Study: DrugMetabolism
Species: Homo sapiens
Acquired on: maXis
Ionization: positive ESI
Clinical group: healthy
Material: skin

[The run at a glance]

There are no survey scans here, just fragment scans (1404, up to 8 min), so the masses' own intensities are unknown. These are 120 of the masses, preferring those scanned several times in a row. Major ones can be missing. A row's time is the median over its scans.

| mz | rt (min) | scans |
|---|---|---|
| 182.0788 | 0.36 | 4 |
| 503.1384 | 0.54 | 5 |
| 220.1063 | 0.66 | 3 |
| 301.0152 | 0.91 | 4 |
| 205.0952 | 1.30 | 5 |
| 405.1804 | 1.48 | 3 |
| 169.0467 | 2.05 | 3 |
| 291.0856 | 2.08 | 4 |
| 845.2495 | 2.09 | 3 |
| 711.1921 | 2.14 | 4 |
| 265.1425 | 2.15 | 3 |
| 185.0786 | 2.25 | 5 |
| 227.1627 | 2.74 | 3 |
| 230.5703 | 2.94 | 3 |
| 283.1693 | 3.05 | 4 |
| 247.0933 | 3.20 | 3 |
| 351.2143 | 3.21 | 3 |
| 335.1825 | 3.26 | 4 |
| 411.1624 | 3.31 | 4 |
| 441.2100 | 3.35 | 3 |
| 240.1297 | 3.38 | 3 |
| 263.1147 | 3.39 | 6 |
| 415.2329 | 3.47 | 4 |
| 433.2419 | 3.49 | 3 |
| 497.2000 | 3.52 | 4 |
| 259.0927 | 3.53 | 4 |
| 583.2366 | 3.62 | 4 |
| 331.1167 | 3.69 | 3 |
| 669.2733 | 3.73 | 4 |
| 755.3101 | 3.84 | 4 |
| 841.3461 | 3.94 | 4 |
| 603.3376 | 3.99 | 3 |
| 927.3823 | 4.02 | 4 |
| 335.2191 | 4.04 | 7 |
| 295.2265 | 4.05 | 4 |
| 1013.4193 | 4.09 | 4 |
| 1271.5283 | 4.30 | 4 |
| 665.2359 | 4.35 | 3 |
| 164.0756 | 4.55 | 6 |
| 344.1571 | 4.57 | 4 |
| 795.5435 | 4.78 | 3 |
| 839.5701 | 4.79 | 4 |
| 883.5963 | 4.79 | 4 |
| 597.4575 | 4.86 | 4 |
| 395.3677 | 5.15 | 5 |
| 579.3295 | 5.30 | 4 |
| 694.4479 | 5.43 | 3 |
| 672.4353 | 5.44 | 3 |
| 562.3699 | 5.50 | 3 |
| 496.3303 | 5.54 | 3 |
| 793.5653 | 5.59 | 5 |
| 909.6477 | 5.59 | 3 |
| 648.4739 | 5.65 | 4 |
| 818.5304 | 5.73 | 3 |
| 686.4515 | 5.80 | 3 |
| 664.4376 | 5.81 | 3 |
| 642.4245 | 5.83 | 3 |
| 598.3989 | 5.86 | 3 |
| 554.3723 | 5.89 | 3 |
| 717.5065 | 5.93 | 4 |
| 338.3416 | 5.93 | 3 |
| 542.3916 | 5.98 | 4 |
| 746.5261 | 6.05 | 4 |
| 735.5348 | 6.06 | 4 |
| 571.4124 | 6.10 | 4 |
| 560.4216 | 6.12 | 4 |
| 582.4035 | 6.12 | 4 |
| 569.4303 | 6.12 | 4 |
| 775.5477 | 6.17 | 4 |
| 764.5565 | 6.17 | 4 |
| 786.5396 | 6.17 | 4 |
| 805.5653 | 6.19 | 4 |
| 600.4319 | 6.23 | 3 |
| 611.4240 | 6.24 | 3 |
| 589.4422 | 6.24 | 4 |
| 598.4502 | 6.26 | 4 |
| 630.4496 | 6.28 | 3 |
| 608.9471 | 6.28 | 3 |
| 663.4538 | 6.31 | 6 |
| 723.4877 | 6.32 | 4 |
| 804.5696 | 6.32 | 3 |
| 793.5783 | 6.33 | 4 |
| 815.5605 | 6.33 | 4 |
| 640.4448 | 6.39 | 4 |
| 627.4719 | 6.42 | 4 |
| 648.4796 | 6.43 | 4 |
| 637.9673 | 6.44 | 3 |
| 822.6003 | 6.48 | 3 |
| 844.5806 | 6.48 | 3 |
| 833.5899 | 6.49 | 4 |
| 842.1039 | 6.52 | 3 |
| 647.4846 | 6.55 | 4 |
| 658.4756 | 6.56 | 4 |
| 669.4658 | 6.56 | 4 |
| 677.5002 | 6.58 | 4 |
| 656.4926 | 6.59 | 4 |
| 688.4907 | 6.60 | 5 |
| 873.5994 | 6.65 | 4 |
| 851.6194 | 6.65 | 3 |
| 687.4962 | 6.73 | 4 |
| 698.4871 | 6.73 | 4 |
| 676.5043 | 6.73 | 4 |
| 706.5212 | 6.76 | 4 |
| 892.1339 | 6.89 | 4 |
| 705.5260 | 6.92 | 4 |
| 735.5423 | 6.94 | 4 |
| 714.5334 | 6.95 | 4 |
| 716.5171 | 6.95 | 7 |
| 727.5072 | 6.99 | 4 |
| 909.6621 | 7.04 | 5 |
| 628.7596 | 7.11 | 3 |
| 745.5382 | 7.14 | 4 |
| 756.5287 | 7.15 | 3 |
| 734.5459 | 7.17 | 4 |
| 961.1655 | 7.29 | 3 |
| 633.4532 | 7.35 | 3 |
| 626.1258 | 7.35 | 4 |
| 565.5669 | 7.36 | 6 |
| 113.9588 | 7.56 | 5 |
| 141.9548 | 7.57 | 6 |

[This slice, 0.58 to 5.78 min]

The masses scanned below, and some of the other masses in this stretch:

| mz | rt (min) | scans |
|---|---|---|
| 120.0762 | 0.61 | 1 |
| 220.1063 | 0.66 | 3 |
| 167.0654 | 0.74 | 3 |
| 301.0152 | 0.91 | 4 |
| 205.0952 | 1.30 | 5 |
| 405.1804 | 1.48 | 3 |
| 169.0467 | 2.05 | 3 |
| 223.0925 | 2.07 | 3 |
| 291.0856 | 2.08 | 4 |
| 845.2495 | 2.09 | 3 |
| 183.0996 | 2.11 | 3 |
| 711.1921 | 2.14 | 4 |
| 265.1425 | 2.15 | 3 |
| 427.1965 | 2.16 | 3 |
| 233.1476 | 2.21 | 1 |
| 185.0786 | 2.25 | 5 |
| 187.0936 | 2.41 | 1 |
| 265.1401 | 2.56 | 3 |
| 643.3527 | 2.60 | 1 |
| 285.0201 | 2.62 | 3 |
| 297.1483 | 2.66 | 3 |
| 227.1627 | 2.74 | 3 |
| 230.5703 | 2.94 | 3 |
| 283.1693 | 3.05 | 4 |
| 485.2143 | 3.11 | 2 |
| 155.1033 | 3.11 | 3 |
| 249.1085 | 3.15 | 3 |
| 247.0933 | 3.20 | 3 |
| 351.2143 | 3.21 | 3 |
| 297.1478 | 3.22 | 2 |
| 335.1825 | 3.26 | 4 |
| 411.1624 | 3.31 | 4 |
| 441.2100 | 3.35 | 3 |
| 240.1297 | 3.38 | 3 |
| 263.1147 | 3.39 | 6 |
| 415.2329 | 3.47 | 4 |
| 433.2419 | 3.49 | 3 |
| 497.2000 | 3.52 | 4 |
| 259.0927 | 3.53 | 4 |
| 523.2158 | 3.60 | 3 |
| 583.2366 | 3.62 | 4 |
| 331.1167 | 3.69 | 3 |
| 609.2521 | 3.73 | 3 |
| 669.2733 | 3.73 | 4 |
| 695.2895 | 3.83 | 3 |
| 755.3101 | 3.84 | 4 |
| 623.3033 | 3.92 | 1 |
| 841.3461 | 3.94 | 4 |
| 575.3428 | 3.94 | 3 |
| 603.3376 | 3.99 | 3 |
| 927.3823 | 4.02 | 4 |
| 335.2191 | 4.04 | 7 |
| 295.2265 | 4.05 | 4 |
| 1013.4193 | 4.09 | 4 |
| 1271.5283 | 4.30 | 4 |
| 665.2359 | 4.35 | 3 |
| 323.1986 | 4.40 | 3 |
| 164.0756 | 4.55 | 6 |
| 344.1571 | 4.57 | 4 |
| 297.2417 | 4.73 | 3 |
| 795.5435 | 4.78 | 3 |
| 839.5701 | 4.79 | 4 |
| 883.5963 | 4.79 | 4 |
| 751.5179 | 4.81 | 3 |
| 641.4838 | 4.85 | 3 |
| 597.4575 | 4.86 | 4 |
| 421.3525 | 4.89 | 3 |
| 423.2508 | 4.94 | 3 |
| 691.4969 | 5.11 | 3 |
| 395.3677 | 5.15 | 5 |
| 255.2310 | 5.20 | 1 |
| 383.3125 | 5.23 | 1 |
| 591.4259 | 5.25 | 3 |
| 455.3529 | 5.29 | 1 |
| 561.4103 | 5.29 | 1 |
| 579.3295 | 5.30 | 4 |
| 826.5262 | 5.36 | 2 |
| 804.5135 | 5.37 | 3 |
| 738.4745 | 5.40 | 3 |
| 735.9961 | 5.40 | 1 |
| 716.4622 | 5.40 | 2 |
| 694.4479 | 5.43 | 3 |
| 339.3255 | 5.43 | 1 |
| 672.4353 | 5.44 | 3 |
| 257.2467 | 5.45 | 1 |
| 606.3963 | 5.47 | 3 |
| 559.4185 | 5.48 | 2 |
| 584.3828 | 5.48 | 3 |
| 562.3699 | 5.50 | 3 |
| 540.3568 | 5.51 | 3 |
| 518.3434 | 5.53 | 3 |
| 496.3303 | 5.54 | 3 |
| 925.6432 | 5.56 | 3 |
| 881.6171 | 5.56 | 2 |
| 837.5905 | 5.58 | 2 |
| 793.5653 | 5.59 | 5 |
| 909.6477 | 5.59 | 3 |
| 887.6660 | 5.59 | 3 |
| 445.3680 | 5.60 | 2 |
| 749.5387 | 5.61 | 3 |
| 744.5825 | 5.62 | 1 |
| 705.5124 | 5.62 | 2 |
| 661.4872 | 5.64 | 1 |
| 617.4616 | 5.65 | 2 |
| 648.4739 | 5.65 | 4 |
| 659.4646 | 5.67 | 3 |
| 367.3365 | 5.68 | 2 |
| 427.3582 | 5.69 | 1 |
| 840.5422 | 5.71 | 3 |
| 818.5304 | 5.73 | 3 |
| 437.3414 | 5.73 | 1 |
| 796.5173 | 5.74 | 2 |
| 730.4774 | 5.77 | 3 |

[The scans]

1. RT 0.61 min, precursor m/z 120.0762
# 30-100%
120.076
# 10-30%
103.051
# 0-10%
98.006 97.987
Likely formula C3H9N3O2 ([M+H]+, ion C3H10N3O2+). This scan alone may not settle the call.
Fragment ions:
  103.051 C3H7N2O2+
  120.076 C3H10N3O2+ (precursor)

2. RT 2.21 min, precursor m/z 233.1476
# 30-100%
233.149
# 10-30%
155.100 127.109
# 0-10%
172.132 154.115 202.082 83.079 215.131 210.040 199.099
Mass differences fit C6H6 to 155.100.

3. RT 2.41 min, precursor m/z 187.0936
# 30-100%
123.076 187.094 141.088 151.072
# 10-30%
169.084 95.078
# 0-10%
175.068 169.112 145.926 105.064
Mass differences fit 2 H2O to 151.072, CH2O2 to 141.088, CH2O2 + H2O to 123.076. Formula candidates: C7H16NaO4+, score 0.17.

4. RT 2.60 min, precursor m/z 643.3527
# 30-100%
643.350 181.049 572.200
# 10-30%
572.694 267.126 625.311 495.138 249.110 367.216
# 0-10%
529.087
Best ion formula, uncertain: C27H56NaO15+. This ion alone may not settle the call.

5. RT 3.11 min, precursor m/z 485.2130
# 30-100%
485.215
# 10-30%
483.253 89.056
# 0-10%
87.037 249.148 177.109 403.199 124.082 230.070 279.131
Ion formula C25H34NaO8+; adduct and structure open. This ion alone may not settle the call.

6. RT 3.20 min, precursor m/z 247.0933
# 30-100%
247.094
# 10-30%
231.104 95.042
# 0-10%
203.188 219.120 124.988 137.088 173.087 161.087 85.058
Best ion formula, uncertain: C12H16NaO4+. This scan alone may not settle the call.

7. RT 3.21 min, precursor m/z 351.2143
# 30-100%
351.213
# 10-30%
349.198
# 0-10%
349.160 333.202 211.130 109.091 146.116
Likely formula C18H32O5 ([M+Na]+, ion C18H32NaO5+).

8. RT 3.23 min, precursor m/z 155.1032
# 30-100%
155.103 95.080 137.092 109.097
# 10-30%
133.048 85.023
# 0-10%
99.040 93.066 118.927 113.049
Best ion formula, uncertain: C7H16NaO2+. This scan alone may not settle the call.

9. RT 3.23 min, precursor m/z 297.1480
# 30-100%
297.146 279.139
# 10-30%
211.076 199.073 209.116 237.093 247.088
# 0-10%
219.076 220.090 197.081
Best ion formula, uncertain: C19H21O3+.

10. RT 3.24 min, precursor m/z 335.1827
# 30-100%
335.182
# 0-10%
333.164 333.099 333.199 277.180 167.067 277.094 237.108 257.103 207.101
Best ion formula, uncertain: C17H28NaO5+. This ion alone may not settle the call.

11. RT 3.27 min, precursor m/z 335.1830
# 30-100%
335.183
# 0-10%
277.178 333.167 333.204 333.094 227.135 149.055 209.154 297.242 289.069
Best ion formula, uncertain: C17H28NaO5+. This ion alone may not settle the call.

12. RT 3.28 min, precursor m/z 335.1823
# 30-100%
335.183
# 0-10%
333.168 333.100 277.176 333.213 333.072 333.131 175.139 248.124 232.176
Best ion formula, uncertain: C17H28NaO5+. This ion alone may not settle the call.

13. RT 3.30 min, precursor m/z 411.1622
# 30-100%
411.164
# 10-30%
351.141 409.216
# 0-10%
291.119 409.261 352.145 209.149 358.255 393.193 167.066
Best ion formula, uncertain: C18H28NaO9+.
Fragment ions:
  167.066 C7H12NaO3+
  209.149 C11H22NaO2+
  411.164 C18H28NaO9+ (precursor)

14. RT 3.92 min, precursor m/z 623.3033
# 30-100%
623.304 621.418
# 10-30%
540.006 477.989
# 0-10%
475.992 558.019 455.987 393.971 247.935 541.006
Best ion formula, uncertain: C39H43O7+. This spectrum alone may not be enough to confirm it.

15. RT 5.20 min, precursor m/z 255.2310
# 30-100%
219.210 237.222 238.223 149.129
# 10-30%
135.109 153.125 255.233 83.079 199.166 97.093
Ion formula C16H31O2+; adduct and structure open.

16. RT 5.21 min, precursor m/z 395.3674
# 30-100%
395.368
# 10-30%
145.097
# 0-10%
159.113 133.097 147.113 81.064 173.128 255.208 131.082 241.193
Best ion formula, uncertain: C29H47+. This scan alone may not settle the call.

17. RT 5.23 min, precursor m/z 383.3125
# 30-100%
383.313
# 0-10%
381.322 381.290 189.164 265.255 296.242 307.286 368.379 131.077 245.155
Best ion formula, uncertain: C23H43O4+. This scan alone may not settle the call.

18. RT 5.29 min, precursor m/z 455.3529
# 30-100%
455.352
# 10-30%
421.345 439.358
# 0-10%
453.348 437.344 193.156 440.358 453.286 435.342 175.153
Best ion formula, uncertain: C30H47O3+.

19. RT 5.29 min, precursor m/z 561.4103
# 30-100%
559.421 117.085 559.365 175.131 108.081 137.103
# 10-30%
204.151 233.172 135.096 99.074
Best ion formula, uncertain: C34H57O6+. This scan alone may not settle the call. Some main peaks are unassigned, so the spectrum may be mixed.

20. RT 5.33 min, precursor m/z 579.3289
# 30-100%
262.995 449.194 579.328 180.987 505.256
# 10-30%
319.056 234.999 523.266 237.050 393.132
Best ion formula, uncertain: C28H52O10P+.
Fragment ions:
  180.987 C4H6O6P+
  237.050 C8H14O6P+
  393.132 C16H26O9P+
  449.194 C20H34O9P+
  505.256 C24H42O9P+
  523.266 C24H44O10P+
  579.328 C28H52O10P+ (precursor)

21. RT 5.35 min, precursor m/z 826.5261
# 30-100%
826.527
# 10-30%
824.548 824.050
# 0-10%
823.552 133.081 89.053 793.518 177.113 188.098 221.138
Best ion formula, uncertain: C46H78NNaO8P+. This ion alone may not settle the call.

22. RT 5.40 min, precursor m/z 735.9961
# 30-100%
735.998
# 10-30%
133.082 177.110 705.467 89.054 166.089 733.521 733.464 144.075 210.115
By mass alone: 144.075 C5H10N3O2+.

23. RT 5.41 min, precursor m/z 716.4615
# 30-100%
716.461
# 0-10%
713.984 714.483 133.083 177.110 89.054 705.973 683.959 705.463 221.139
Best ion formula, uncertain: C34H70NO12S+. This scan alone may not settle the call.

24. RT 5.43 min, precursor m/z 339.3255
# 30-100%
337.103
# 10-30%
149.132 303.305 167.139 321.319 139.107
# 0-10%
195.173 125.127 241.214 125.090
Best ion formula, uncertain: C22H43O2+. Some main peaks are unassigned, so the spectrum may be mixed.

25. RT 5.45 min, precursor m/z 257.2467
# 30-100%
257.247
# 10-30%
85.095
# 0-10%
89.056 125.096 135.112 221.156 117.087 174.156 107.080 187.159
Ion formula C16H33O2+; adduct and structure open. This scan alone may not settle the call.

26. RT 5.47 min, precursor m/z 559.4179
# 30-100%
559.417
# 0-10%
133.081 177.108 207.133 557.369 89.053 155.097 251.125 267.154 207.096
Ion formula C29H60NaO8+; adduct and structure open. This ion alone may not settle the call.

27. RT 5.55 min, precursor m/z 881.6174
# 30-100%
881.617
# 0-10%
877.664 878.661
Ion formula C44H90NaO15+; adduct and structure open. This ion alone may not settle the call.

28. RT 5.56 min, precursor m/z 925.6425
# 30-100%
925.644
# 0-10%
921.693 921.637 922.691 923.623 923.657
Best ion formula, uncertain: C46H94NaO16+. This ion alone may not settle the call.

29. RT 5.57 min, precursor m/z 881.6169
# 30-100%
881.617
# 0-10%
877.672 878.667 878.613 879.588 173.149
Best ion formula, uncertain: C44H90NaO15+. This ion alone may not settle the call.

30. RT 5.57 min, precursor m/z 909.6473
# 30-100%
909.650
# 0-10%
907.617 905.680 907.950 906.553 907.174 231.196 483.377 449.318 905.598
Best ion formula, uncertain: C46H94NaO15+. This ion alone may not settle the call.

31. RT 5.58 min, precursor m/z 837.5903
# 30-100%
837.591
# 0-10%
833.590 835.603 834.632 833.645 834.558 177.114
Best ion formula, uncertain: C42H86NaO14+. This ion alone may not settle the call.

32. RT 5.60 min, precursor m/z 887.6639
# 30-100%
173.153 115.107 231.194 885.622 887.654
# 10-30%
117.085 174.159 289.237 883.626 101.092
Best ion formula, uncertain: C46H95O15+.

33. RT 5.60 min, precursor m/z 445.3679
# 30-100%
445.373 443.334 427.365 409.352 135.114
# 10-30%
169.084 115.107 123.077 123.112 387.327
Not annotated.

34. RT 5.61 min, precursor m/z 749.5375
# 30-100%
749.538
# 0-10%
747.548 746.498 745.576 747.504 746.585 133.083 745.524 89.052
Ion formula C38H78NaO12+; adduct and structure open. This ion alone may not settle the call.

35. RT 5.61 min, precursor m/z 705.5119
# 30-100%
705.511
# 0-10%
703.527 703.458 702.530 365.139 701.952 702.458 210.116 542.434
Best ion formula, uncertain: C36H74NaO11+. This ion alone may not settle the call.

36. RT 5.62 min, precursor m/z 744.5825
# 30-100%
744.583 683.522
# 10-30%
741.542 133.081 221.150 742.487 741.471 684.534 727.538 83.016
Ion formula C38H82NO12+; adduct and structure open. This scan alone may not settle the call.

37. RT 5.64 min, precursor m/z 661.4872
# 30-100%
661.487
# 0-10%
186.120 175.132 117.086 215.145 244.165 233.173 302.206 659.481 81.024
Ion formula C34H70NaO10+; adduct and structure open. This ion alone may not settle the call.

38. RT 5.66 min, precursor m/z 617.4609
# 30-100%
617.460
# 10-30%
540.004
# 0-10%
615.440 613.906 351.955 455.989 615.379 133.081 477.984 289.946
Ion formula C32H66NaO9+; adduct and structure open. This ion alone may not settle the call.

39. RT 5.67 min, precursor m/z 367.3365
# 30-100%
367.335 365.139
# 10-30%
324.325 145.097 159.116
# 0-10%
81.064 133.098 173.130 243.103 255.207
Best ion formula, uncertain: C27H43+. This scan alone may not settle the call.

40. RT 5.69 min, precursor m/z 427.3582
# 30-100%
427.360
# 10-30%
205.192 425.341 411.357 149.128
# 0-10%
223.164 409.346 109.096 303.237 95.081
Best ion formula, uncertain: C29H47O2+.

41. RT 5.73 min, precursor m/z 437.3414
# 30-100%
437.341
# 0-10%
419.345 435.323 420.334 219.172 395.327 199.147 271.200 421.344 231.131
Best ion formula, uncertain: C30H45O2+. This scan alone may not settle the call.

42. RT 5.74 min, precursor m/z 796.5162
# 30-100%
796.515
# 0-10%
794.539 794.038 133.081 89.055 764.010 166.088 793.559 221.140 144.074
Best ion formula, uncertain: C45H76NNaO7P+. This ion alone may not settle the call.

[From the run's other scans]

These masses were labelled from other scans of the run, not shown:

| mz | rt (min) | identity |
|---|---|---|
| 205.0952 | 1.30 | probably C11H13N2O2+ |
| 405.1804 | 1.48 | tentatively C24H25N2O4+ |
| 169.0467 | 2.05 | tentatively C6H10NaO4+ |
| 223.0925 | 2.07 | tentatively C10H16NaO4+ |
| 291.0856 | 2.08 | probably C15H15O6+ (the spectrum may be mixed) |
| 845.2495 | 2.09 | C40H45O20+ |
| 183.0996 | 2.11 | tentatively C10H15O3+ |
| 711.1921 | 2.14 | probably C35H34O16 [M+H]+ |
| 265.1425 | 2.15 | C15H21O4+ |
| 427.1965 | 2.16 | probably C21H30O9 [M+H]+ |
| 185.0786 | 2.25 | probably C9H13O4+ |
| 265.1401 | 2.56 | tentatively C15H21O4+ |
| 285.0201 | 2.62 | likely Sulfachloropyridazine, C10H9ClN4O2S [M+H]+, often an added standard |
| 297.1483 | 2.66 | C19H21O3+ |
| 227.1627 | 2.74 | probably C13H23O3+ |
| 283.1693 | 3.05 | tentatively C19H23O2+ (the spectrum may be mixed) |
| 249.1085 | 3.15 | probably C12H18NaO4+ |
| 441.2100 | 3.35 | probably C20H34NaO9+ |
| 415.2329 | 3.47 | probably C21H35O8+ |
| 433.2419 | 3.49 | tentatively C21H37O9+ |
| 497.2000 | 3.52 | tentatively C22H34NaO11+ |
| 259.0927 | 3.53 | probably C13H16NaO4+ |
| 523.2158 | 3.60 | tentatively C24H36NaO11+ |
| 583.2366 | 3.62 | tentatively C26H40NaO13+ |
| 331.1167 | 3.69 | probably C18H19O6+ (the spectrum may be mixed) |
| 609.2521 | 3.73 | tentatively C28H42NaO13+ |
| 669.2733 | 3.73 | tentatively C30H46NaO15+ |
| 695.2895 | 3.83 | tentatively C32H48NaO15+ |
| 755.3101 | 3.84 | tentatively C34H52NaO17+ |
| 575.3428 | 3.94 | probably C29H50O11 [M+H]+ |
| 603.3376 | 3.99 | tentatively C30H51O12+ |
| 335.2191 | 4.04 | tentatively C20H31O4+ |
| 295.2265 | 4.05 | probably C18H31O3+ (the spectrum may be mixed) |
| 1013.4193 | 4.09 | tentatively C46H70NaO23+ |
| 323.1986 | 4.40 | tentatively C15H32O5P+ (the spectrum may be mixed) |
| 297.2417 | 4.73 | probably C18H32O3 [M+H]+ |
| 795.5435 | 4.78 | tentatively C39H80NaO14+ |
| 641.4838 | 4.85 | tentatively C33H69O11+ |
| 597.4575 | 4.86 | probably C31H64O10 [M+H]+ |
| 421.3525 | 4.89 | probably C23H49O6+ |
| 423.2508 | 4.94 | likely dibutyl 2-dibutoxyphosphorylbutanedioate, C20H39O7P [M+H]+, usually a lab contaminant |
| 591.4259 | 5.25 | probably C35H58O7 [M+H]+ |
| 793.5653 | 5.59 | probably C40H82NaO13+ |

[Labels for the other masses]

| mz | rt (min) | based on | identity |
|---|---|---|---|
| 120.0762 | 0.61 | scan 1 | probably C3H9N3O2 [M+H]+ |
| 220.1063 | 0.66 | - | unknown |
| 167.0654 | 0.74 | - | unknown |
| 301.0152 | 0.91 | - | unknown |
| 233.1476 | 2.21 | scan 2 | unknown |
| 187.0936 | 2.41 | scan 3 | unknown |
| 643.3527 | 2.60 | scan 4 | tentatively C27H56NaO15+ |
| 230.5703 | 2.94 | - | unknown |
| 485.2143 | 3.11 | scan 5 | probably C25H34NaO8+ |
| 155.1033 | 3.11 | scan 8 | tentatively C7H16NaO2+ |
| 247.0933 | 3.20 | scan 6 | tentatively C12H16NaO4+ |
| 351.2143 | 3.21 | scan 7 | probably C18H32O5 [M+Na]+ |
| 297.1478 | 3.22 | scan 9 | tentatively C19H21O3+ |
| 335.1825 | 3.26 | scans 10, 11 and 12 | tentatively C17H28NaO5+ |
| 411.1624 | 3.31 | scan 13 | tentatively C18H28NaO9+ |
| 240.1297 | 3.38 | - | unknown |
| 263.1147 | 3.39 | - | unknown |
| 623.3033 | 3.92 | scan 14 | tentatively C39H43O7+ |
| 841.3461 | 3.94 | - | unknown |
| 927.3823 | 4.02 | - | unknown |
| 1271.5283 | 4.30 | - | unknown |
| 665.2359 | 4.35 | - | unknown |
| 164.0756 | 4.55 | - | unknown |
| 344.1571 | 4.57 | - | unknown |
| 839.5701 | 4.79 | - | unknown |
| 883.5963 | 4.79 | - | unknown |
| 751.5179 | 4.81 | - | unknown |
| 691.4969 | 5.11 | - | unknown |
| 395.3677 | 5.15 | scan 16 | tentatively C29H47+ |
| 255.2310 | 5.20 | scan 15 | probably C16H31O2+ |
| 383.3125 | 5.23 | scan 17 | tentatively C23H43O4+ |
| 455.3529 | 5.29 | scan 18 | tentatively C30H47O3+ |
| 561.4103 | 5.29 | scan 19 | tentatively C34H57O6+ (the spectrum may be mixed) |
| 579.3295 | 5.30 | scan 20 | tentatively C28H52O10P+ |
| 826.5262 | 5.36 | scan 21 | tentatively C46H78NNaO8P+, in a PEG-type series, so probably a contaminant |
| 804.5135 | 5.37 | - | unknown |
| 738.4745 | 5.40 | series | likely a PEG-type polymer or detergent, in a series with steps of C2H4O |
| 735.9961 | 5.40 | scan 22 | unknown |
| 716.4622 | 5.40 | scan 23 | tentatively C34H70NO12S+, in a PEG-type series, so probably a contaminant |
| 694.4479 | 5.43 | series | likely a PEG-type polymer or detergent, in a series with steps of C2H4O |
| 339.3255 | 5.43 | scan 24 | tentatively C22H43O2+ (the spectrum may be mixed) |
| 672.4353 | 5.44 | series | likely a PEG-type polymer or detergent, in a series with steps of C2H4O |
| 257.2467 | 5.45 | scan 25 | probably C16H33O2+ |
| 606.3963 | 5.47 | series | likely a PEG-type polymer or detergent, in a series with steps of C2H4O |
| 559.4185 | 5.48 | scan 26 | probably C29H60NaO8+ |
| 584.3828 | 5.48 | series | likely a PEG-type polymer or detergent, in a series with steps of C2H4O |
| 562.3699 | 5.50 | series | likely a PEG-type polymer or detergent, in a series with steps of C2H4O |
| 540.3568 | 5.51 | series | likely a PEG-type polymer or detergent, in a series with steps of C2H4O |
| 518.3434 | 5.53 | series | likely a PEG-type polymer or detergent, in a series with steps of C2H4O |
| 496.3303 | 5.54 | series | likely a PEG-type polymer or detergent, in a series with steps of C2H4O |
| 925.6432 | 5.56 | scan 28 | tentatively C46H94NaO16+ |
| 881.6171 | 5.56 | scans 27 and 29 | probably C44H90NaO15+ |
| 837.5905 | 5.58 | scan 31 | tentatively C42H86NaO14+ |
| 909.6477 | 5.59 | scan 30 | tentatively C46H94NaO15+ |
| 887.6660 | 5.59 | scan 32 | tentatively C46H95O15+ |
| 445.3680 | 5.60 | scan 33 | unknown |
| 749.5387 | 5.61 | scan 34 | probably C38H78NaO12+ |
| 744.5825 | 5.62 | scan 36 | probably C38H82NO12+ |
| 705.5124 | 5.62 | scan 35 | tentatively C36H74NaO11+ |
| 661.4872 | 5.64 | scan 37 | probably C34H70NaO10+ |
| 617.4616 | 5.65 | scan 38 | probably C32H66NaO9+ |
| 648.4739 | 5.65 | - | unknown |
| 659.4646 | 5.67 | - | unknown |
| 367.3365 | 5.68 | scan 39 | tentatively C27H43+ |
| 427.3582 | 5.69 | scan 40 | tentatively C29H47O2+ |
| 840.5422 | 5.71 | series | likely a PEG-type polymer or detergent, in a series with steps of C2H4O |
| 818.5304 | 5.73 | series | likely a PEG-type polymer or detergent, in a series with steps of C2H4O |
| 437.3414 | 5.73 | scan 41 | tentatively C30H45O2+ |
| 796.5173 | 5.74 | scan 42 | tentatively C45H76NNaO7P+, in a PEG-type series, so probably a contaminant |
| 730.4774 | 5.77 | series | likely a PEG-type polymer or detergent, in a series with steps of C2H4O |